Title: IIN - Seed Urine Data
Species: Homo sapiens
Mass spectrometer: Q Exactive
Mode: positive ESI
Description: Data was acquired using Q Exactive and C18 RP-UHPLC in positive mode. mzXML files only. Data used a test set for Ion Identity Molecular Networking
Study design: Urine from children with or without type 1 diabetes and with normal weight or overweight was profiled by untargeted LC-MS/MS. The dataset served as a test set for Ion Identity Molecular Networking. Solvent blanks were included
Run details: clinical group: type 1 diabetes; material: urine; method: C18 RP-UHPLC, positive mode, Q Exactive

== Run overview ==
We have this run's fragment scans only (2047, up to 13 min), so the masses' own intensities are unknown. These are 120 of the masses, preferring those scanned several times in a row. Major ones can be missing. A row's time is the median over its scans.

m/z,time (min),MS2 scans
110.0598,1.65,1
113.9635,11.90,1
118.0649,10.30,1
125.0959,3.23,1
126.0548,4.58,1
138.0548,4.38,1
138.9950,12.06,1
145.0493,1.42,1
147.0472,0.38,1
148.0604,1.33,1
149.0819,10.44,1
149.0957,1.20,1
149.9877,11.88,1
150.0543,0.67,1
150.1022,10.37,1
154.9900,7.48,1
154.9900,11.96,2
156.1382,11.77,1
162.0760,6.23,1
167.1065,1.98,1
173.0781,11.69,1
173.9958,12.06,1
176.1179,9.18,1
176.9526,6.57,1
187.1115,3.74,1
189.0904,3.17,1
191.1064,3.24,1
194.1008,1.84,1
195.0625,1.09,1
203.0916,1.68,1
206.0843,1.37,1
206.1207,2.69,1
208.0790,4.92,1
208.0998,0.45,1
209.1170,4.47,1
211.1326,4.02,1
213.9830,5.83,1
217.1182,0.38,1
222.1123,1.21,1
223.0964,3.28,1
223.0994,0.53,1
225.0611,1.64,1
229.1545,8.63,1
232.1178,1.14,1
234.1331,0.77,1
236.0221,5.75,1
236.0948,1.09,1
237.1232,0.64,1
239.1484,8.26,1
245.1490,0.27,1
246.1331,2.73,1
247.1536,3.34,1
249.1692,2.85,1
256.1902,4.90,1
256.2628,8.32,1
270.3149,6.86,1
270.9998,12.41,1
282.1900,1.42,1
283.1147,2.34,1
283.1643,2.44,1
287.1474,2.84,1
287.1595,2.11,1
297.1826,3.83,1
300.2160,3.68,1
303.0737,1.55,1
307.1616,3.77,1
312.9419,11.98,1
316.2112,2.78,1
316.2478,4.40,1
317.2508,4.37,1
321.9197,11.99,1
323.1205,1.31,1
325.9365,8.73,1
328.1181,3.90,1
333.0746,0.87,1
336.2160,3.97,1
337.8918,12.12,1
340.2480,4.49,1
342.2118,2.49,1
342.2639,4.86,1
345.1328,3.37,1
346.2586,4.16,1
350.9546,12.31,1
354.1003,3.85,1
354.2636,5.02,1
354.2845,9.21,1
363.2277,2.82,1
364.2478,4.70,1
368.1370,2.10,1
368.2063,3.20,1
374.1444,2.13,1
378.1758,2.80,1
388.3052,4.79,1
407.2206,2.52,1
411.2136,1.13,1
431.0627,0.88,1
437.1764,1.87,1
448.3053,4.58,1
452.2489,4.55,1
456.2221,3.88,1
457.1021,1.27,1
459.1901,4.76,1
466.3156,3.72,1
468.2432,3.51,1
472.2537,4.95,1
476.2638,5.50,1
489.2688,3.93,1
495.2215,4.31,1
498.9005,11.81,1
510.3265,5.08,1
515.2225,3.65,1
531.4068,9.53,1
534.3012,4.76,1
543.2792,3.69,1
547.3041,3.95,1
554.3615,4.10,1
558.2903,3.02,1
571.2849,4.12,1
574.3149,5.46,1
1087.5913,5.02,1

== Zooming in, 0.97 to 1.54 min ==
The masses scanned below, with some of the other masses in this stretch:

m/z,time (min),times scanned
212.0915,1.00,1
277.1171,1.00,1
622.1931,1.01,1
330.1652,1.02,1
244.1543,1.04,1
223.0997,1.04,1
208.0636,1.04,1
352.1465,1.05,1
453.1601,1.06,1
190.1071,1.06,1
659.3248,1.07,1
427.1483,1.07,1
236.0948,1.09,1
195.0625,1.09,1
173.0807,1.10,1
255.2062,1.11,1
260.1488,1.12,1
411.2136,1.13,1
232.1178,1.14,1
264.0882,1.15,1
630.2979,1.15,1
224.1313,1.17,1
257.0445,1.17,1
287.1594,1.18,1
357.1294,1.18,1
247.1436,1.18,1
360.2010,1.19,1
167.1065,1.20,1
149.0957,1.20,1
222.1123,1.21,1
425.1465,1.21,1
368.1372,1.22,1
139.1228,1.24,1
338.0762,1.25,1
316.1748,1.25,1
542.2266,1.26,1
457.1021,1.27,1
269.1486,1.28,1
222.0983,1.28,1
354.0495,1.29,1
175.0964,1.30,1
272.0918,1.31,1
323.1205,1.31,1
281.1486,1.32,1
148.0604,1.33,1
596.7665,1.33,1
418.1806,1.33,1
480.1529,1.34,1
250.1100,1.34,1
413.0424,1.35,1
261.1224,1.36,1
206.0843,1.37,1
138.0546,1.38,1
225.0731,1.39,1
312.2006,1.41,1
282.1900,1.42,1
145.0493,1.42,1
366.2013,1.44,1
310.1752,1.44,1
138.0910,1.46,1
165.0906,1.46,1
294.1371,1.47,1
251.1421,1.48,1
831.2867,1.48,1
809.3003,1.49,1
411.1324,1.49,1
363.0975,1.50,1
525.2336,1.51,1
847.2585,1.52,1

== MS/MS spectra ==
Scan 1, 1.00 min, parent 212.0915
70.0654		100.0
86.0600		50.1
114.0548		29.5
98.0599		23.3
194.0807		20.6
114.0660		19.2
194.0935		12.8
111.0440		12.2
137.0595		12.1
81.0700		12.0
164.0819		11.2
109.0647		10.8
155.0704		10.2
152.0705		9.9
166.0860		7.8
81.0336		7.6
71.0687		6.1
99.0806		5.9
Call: Ion formula C10H14NO4+; adduct and structure open.
Peaks:
194.0807 C10H12NO3+ loss of H2O
166.0860 C9H12NO2+ loss of CH2O2
155.0704 C8H11O3+ loss of C2H3NO
152.0705 C8H10NO2+ loss of C2H4O2
137.0595 C8H9O2+ loss of C2H5NO2
114.0548 C5H8NO2+ loss of C5H6O2
111.0440 C6H7O2+
109.0647 C7H9O+
99.0806 C6H11O+
98.0599 C5H8NO+
86.0600 C4H8NO+
81.0700 C6H9+
81.0336 C5H5O+
70.0654 C4H8N+

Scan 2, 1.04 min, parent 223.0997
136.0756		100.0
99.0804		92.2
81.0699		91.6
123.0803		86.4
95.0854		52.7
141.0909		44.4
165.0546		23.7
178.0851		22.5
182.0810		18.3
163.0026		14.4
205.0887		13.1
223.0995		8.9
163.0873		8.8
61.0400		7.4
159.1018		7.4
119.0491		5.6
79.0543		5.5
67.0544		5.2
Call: Best ion formula, uncertain: C9H19O4S+. The call may need more than this one scan.
Chance of each structure for C9H18O4S [M+H]+:
C[S+]([O-])CCC(O)CCCCC(=O)O (in silico): 0.10
C[S+]([O-])CCCCCC(O)CC(=O)O (in silico): 0.03
something else: 0.87
Peaks:
223.0995 precursor
205.0887 C9H17O3S+ loss of H2O
159.1018 C8H15O3+ loss of CH4OS
141.0909 C8H13O2+
123.0803 C8H11O+
119.0491 C8H7O+
99.0804 C6H11O+
95.0854 C7H11+
81.0699 C6H9+
79.0543 C6H7+
67.0544 C5H7+

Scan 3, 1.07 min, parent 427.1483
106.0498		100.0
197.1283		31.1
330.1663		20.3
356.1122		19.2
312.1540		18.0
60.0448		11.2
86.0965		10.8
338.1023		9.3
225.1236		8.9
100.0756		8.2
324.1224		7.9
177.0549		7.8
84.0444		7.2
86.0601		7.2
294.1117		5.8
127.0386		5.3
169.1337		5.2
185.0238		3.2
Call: Low-mass fragments fit 169.1337 C9H17N2O+, 106.0498 C3H8NO3+, 100.0756 C5H10NO+, 86.0965 C5H12N+, 86.0601 C4H8NO+, 84.0444 C4H6NO+, 60.0448 C2H6NO+.

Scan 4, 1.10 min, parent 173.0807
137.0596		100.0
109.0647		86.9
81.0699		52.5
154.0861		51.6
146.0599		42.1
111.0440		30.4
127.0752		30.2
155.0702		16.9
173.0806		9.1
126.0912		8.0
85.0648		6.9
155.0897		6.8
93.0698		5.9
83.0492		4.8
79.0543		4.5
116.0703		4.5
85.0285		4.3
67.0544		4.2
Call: Ion formula C8H13O4+; adduct and structure open.
Peaks:
173.0806 precursor
155.0702 C8H11O3+ loss of H2O
137.0596 C8H9O2+ loss of 2 H2O
127.0752 C7H11O2+ loss of CH2O2
111.0440 C6H7O2+ loss of C2H6O2
109.0647 C7H9O+ loss of CH2O2 + H2O
93.0698 C7H9+ loss of CH4O4
85.0648 C5H9O+ loss of C3H4O3
85.0285 C4H5O2+ loss of C4H8O2
83.0492 C5H7O+ loss of C3H6O3
81.0699 C6H9+ loss of C2H4O4
79.0543 C6H7+ loss of C2H6O4
67.0544 C5H7+

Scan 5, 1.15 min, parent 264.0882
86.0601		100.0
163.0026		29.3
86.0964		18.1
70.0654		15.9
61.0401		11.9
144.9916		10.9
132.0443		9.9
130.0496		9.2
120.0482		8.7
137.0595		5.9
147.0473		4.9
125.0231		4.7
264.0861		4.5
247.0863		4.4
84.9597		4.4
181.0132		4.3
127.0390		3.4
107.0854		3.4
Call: Low-mass fragments fit 130.0496 C5H8NO3+, 86.0964 C5H12N+, 86.0601 C4H8NO+, 70.0654 C4H8N+. Possible markers: 86.0964 (leucine or isoleucine immonium), 70.0654 (proline immonium).

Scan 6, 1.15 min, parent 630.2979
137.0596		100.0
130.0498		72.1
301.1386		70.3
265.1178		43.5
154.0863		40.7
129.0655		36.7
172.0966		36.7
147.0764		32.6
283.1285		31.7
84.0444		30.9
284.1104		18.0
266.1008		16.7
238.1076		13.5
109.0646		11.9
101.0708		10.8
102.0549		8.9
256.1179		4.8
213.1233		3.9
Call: Low-mass fragments fit 172.0966 C8H14NO3+, 154.0863 C8H12NO2+, 147.0764 C5H11N2O3+, 130.0498 C5H8NO3+, 129.0655 C5H9N2O2+, 109.0646 C7H9O+, 102.0549 C4H8NO2+, 101.0708 C4H9N2O+, 84.0444 C4H6NO+. Possible markers: 84.0444 (glutamate or glutamine fragment).

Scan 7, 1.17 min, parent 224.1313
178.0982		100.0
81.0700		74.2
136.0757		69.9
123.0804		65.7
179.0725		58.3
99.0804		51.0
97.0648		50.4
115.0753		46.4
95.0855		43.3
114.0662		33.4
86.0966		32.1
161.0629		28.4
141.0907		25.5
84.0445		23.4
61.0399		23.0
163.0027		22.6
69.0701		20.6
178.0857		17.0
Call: Losses from the precursor: C2H7N to 179.0725. Low-mass fragments fit 86.0966 C5H12N+. Possible markers: 86.0966 (leucine or isoleucine immonium).

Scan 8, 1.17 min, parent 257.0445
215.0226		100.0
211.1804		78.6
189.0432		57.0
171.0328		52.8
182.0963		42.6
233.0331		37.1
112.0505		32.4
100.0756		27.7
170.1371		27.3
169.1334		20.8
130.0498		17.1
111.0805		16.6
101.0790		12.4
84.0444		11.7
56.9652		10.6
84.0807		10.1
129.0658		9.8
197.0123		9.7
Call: Low-mass fragments fit 130.0498 C5H8NO3+, 129.0658 C5H9N2O2+, 112.0505 C4H6N3O+, 100.0756 C5H10NO+, 84.0444 C4H6NO+.

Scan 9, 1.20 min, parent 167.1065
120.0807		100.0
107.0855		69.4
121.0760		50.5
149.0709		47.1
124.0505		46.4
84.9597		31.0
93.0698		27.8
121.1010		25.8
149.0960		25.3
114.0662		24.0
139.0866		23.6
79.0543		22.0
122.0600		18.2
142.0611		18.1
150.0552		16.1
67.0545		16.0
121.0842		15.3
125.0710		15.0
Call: Losses from the precursor: H2O to 149.0960, CH2O2 to 121.1010, C2H4O2 to 107.0855. Low-mass fragments fit 149.0960 C10H13O+, 139.0866 C7H11N2O+, 125.0710 C6H9N2O+, 124.0505 C5H6N3O+, 122.0600 C7H8NO+, 121.1010 C9H13+, 121.0760 C7H9N2+, 120.0807 C8H10N+, 114.0662 C4H8N3O+, 107.0855 C8H11+, 93.0698 C7H9+, 79.0543 C6H7+, 67.0545 C5H7+. Possible markers: 120.0807 (phenylalanine immonium).

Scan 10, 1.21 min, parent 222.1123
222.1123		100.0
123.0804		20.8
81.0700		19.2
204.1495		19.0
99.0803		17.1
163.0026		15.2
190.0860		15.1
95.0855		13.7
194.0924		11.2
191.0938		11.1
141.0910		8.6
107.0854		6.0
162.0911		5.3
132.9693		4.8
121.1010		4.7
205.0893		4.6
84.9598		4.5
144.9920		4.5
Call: Ion C12H16NO3+, likely [M+H]+ of C12H15NO3; structure open.
Chance of each structure for C12H15NO3 [M+H]+:
Metaxalone, Cc1cc(C)cc(OCC2CN=C(O)O2)c1: 0.26
something else: 0.74
Peaks:
222.1123 precursor
191.0938 C11H13NO2+•
190.0860 C11H12NO2+ loss of CH4O
162.0911 C10H12NO+ loss of C2H4O2
141.0910 C8H13O2+ loss of C4H3NO
123.0804 C8H11O+ loss of C4H5NO2
121.1010 C9H13+
107.0854 C8H11+
99.0803 C6H11O+
95.0855 C7H11+
81.0700 C6H9+

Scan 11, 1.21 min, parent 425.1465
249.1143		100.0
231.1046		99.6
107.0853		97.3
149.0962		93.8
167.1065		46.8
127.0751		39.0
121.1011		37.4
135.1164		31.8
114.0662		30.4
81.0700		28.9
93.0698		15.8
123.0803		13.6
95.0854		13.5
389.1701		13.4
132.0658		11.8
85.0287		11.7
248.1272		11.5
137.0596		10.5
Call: Losses from the precursor: HCl to 389.1701, C6H8O6 to 249.1143. Low-mass fragments fit 149.0962 C10H13O+, 135.1164 C10H15+, 132.0658 C5H10NO3+, 127.0751 C7H11O2+, 123.0803 C8H11O+, 121.1011 C9H13+, 114.0662 C4H8N3O+, 107.0853 C8H11+, 95.0854 C7H11+, 93.0698 C7H9+, 85.0287 C4H5O2+, 81.0700 C6H9+.

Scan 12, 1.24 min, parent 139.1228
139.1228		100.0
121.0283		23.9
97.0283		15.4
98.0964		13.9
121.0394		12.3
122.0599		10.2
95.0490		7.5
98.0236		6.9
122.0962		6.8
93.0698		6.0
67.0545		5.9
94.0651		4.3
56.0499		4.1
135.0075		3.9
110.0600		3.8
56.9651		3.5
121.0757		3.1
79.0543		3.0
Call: Best ion formula, uncertain: C8H15N2+.

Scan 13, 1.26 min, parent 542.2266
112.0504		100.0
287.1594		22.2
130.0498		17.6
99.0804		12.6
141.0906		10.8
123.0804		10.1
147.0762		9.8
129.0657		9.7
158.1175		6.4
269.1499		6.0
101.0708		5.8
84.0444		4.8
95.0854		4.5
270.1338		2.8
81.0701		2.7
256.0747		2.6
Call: Low-mass fragments fit 158.1175 C8H16NO2+, 147.0762 C5H11N2O3+, 141.0906 C8H13O2+, 130.0498 C5H8NO3+, 129.0657 C5H9N2O2+, 123.0804 C8H11O+, 112.0504 C4H6N3O+, 101.0708 C4H9N2O+, 99.0804 C6H11O+.

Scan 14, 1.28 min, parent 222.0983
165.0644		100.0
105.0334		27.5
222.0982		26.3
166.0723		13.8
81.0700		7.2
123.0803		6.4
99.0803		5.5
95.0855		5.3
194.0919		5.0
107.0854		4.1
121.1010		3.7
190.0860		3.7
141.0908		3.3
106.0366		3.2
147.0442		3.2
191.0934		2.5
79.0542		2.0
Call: Ion formula C9H12N5O2+; adduct and structure open. Likely class: Pteridines and derivatives.
Peaks:
222.0982 precursor
166.0723 C6H8N5O+ loss of C3H4O
165.0644 C6H7N5O+•
99.0803 C6H11O+
81.0700 C6H9+

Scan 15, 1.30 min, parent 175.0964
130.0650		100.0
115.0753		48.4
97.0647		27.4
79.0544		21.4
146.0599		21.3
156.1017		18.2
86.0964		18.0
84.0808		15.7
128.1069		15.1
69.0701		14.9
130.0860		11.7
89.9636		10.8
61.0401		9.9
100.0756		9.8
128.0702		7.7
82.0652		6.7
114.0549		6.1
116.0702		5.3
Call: Losses from the precursor: C2H4O2 to 115.0753. Low-mass fragments fit 130.0860 C6H12NO2+, 130.0650 C9H8N+, 128.0702 C6H10NO2+, 116.0702 C5H10NO2+, 115.0753 C6H11O2+, 114.0549 C5H8NO2+, 100.0756 C5H10NO+, 97.0647 C6H9O+, 84.0808 C5H10N+, 82.0652 C5H8N+, 69.0701 C5H9+. Possible markers: 130.0650 (indole methylene), 84.0808 (lysine or pipecolate immonium).

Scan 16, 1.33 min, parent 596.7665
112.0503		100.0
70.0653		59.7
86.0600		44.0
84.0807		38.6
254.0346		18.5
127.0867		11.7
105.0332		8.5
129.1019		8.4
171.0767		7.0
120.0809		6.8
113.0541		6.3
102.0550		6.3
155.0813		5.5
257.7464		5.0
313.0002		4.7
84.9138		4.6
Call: Low-mass fragments fit 171.0767 C7H11N2O3+, 155.0813 C7H11N2O2+, 129.1019 C6H13N2O+, 127.0867 C6H11N2O+, 120.0809 C8H10N+, 112.0503 C4H6N3O+, 102.0550 C4H8NO2+, 86.0600 C4H8NO+, 84.0807 C5H10N+, 70.0653 C4H8N+. Possible markers: 84.0807 (lysine or pipecolate immonium), 70.0653 (proline immonium).

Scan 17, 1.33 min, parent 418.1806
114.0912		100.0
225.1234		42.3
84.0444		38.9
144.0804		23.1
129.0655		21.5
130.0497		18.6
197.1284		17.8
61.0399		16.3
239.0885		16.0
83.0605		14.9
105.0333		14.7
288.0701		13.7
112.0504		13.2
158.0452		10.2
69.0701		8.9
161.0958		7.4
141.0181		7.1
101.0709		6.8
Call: Formula candidates: C17H28N3O9+, score 0.69. If right, neutral C17H27N3O9, [M+H]+. Assuming C17H28N3O9+: peaks explained: 288.0701 C11H14NO8+, 225.1234 C11H17N2O3+, 197.1284 C10H17N2O2+, 161.0958 C11H13O+, 158.0452 C6H8NO4+, 144.0804 C10H10N+, 141.0181 C6H5O4+, 130.0497 C5H8NO3+, 129.0655 C5H9N2O2+, 114.0912 C6H12NO+, 112.0504 C4H6N3O+, 105.0333 C7H5O+, 101.0709 C4H9N2O+, 84.0444 C4H6NO+, 83.0605 C4H7N2+, 69.0701 C5H9+.

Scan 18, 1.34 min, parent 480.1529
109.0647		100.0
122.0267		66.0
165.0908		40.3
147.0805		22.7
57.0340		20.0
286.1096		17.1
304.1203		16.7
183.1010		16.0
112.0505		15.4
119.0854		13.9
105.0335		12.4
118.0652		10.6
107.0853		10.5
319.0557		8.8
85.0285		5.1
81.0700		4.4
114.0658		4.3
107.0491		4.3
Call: Ion C19H30NO11S+, likely [M+H]+ of C19H29NO11S; structure open.
Peaks:
304.1203 C13H22NO5S+
286.1096 C13H20NO4S+
183.1010 C10H15O3+
165.0908 C10H13O2+
147.0805 C10H11O+
122.0267 C3H8NO2S+
119.0854 C9H11+
118.0652 C8H8N+
109.0647 C7H9O+
107.0853 C8H11+
107.0491 C7H7O+
105.0335 C7H5O+
85.0285 C4H5O2+
81.0700 C6H9+
57.0340 C3H5O+

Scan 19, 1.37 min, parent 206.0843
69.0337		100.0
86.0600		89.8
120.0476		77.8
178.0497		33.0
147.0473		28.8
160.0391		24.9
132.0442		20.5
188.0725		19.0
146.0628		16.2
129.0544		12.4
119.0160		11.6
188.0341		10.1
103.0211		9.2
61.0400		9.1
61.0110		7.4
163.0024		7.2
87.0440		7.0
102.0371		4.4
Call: Ion C8H16NO3S+, likely [M+H]+ of C8H15NO3S; structure open.
Peaks:
147.0473 C6H11O2S+ loss of C2H5NO
146.0628 C6H12NOS+ loss of C2H4O2
129.0544 C6H9O3+ loss of C2H7NS
120.0476 C4H10NOS+ loss of C4H6O2
119.0160 C4H7O2S+ loss of C4H9NO
103.0211 C4H7OS+
102.0371 C4H8NS+
87.0440 C4H7O2+
86.0600 C4H8NO+
69.0337 C4H5O+
61.0110 C2H5S+

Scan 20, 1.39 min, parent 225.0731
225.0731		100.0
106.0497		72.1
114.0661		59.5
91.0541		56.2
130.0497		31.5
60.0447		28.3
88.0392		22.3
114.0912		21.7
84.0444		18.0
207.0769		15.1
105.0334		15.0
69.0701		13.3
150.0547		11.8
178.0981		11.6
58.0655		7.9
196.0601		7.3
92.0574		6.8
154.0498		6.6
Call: Formula candidates: C7H9N6O3+, score 0.65. If right, neutral C7H8N6O3, [M+H]+. Assuming C7H9N6O3+: assigned ions: 114.0661 C4H8N3O+, 88.0392 C3H6NO2+, 84.0444 C4H6NO+, 60.0447 C2H6NO+.

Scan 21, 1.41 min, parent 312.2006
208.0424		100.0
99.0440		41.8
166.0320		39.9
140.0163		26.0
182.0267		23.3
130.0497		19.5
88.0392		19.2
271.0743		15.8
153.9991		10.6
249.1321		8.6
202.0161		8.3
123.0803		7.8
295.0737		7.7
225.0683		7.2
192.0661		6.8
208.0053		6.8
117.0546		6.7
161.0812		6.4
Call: Low-mass fragments fit 123.0803 C8H11O+, 99.0440 C5H7O2+, 88.0392 C3H6NO2+.

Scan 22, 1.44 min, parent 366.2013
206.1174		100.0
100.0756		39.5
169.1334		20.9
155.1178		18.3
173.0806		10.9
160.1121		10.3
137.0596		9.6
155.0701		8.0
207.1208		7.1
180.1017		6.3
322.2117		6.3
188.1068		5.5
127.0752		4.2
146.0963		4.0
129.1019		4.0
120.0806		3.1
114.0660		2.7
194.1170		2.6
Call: Ion C18H28N3O5+, likely [M+H]+ of C18H27N3O5; structure open.
Chance of each structure for C18H24N2O5 [M+NH4]+:
Enalaprilat, CC(NC(CCc1ccccc1)C(=O)O)C(=O)N1CCCC1C(=O)O: 0.14
something else: 0.86
Peaks:
322.2117 C17H28N3O3+ loss of CO2
206.1174 C12H16NO2+
188.1068 C12H14NO+
180.1017 C10H14NO2+
173.0806 C8H13O4+
169.1334 C9H17N2O+
160.1121 C11H14N+
155.1178 C8H15N2O+
155.0701 C8H11O3+
146.0963 C10H12N+
137.0596 C8H9O2+
127.0752 C7H11O2+
100.0756 C5H10NO+

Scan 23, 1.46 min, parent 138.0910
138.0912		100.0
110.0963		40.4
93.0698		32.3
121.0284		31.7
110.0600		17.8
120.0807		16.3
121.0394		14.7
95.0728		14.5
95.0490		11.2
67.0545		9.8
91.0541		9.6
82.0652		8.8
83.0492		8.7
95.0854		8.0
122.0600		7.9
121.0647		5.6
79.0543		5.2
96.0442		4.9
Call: Ion formula C8H12NO+; adduct and structure open.
Peaks:
138.0912 precursor
122.0600 C7H8NO+ loss of CH4
121.0647 C8H9O+ loss of NH3
120.0807 C8H10N+ loss of H2O
110.0963 C7H12N+ loss of CO
110.0600 C6H8NO+ loss of C2H4
96.0442 C5H6NO+ loss of C3H6
95.0854 C7H11+ loss of HNCO
95.0490 C6H7O+ loss of C2H5N
93.0698 C7H9+ loss of CH3NO
91.0541 C7H7+ loss of CH5NO
83.0492 C5H7O+ loss of C3H5N
82.0652 C5H8N+ loss of C3H4O
79.0543 C6H7+ loss of C2H5NO
67.0545 C5H7+ loss of C3H5NO

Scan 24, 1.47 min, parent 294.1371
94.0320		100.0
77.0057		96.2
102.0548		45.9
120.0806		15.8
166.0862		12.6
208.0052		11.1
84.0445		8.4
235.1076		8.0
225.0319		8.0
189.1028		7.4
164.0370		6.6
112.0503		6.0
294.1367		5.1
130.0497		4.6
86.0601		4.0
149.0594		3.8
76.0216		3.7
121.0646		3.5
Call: Low-mass fragments fit 120.0806 C8H10N+, 112.0503 C4H6N3O+, 102.0548 C4H8NO2+, 84.0445 C4H6NO+. Possible markers: 120.0806 (phenylalanine immonium). Formula candidates: C12H24NO5S+, score 0.32.

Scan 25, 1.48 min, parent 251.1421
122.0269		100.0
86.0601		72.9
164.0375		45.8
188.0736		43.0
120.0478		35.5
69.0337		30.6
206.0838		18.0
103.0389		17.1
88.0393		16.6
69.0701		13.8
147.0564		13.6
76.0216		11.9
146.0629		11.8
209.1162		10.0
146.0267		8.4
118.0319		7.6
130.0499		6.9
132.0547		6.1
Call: Best ion formula, uncertain: C10H23N2O3S+.
Peaks:
206.0838 C8H16NO3S+ loss of C2H7N
188.0736 C8H14NO2S+
164.0375 C5H10NO3S+ loss of C5H13N
146.0629 C6H12NOS+
130.0499 C5H8NO3+
122.0269 C3H8NO2S+
120.0478 C4H10NOS+
118.0319 C4H8NOS+
103.0389 C4H7O3+
88.0393 C3H6NO2+
86.0601 C4H8NO+
76.0216 C2H6NS+
69.0701 C5H9+
69.0337 C4H5O+

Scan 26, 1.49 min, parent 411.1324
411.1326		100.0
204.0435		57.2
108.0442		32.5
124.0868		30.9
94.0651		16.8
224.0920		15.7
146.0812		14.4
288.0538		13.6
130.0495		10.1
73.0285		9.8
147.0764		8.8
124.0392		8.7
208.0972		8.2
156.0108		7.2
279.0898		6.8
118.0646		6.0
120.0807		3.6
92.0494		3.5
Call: Ion C17H23N4O6S+, likely [M+H]+ of C17H22N4O6S; structure open.
Chance of each structure for C17H22N4O6S [M+H]+:
Cc1cc(C)nc(NS(=O)(=O)c2ccc(NC3OCC(O)C(O)C3O)cc2)n1 (in silico): 0.22
something else: 0.78
Peaks:
411.1326 precursor
288.0538 C11H14NO6S+
224.0920 C11H14NO4+
208.0972 C11H14NO3+
156.0108 C6H6NO2S+
147.0764 C5H11N2O3+
146.0812 C6H12NO3+
130.0495 C5H8NO3+
124.0868 C6H10N3+
124.0392 C6H6NO2+
120.0807 C8H10N+
118.0646 C8H8N+
108.0442 C6H6NO+
94.0651 C6H8N+
92.0494 C6H6N+
73.0285 C3H5O2+

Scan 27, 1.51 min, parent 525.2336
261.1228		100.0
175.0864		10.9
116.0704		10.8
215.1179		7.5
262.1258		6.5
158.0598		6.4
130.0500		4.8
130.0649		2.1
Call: Low-mass fragments fit 116.0704 C5H10NO2+. Formula candidates: C23H39N2NaO8P+, score 0.32; C27H33N4O7+, score 0.13.

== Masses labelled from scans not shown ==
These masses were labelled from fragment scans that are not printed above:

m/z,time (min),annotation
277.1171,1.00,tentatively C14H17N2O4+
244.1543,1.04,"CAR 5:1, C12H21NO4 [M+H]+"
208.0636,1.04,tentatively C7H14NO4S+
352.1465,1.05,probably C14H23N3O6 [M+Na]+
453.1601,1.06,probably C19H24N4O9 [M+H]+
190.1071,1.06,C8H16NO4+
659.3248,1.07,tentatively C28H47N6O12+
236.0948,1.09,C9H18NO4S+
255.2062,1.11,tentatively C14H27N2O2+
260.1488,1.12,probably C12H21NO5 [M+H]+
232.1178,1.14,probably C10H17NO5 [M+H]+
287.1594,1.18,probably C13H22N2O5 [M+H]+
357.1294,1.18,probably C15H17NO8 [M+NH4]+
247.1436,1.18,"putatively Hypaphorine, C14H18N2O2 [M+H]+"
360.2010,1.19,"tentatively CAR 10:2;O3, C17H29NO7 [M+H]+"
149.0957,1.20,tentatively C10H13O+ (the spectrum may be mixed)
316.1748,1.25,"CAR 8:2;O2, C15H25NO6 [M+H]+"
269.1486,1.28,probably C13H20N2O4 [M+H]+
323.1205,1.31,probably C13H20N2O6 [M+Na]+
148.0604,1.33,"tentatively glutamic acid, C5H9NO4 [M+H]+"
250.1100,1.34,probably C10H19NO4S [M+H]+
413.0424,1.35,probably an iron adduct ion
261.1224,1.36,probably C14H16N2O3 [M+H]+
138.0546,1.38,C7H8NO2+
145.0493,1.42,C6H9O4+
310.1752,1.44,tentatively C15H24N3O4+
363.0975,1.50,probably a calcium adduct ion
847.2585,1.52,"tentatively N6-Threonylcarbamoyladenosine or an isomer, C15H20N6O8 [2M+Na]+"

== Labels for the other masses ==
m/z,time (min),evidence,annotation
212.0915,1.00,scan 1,C10H14NO4+
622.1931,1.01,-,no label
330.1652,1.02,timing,probably [M+H]+ of the molecule that gives 352.1465 (C14H23N3O6)
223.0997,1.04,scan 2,tentatively C9H19O4S+
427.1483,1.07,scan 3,no label
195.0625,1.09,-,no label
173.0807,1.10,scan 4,C8H13O4+
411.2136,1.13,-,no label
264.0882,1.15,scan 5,no label
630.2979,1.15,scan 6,no label
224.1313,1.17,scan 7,no label
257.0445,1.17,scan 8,no label
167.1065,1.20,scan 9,no label
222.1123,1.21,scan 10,probably C12H15NO3 [M+H]+
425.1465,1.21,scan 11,no label
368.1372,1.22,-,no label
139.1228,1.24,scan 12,tentatively C8H15N2+
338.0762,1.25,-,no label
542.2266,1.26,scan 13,no label
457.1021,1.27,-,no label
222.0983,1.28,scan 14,C9H12N5O2+
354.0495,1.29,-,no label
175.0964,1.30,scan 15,no label
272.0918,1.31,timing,probably [M+Na]+ of the molecule that gives 250.1100 (C10H19NO4S)
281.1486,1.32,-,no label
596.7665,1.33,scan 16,no label
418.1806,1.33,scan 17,no label
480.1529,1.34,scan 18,probably C19H29NO11S [M+H]+
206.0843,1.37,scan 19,probably C8H15NO3S [M+H]+
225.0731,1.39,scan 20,no label
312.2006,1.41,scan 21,no label
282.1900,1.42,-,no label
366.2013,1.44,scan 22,probably C18H27N3O5 [M+H]+
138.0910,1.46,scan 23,C8H12NO+
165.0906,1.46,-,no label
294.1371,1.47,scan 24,no label
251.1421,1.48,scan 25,tentatively C10H23N2O3S+
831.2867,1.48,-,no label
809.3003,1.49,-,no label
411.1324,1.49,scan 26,probably C17H22N4O6S [M+H]+
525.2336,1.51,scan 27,no label

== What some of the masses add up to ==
- At 1.05 min, 2 masses probably come from one molecule, C14H23N3O6: 352.1465 [M+Na]+ and 330.1652 [M+H]+.
- At 1.34 min, 2 masses probably come from one molecule, C10H19NO4S: 250.1100 [M+H]+ and 272.0918 [M+Na]+.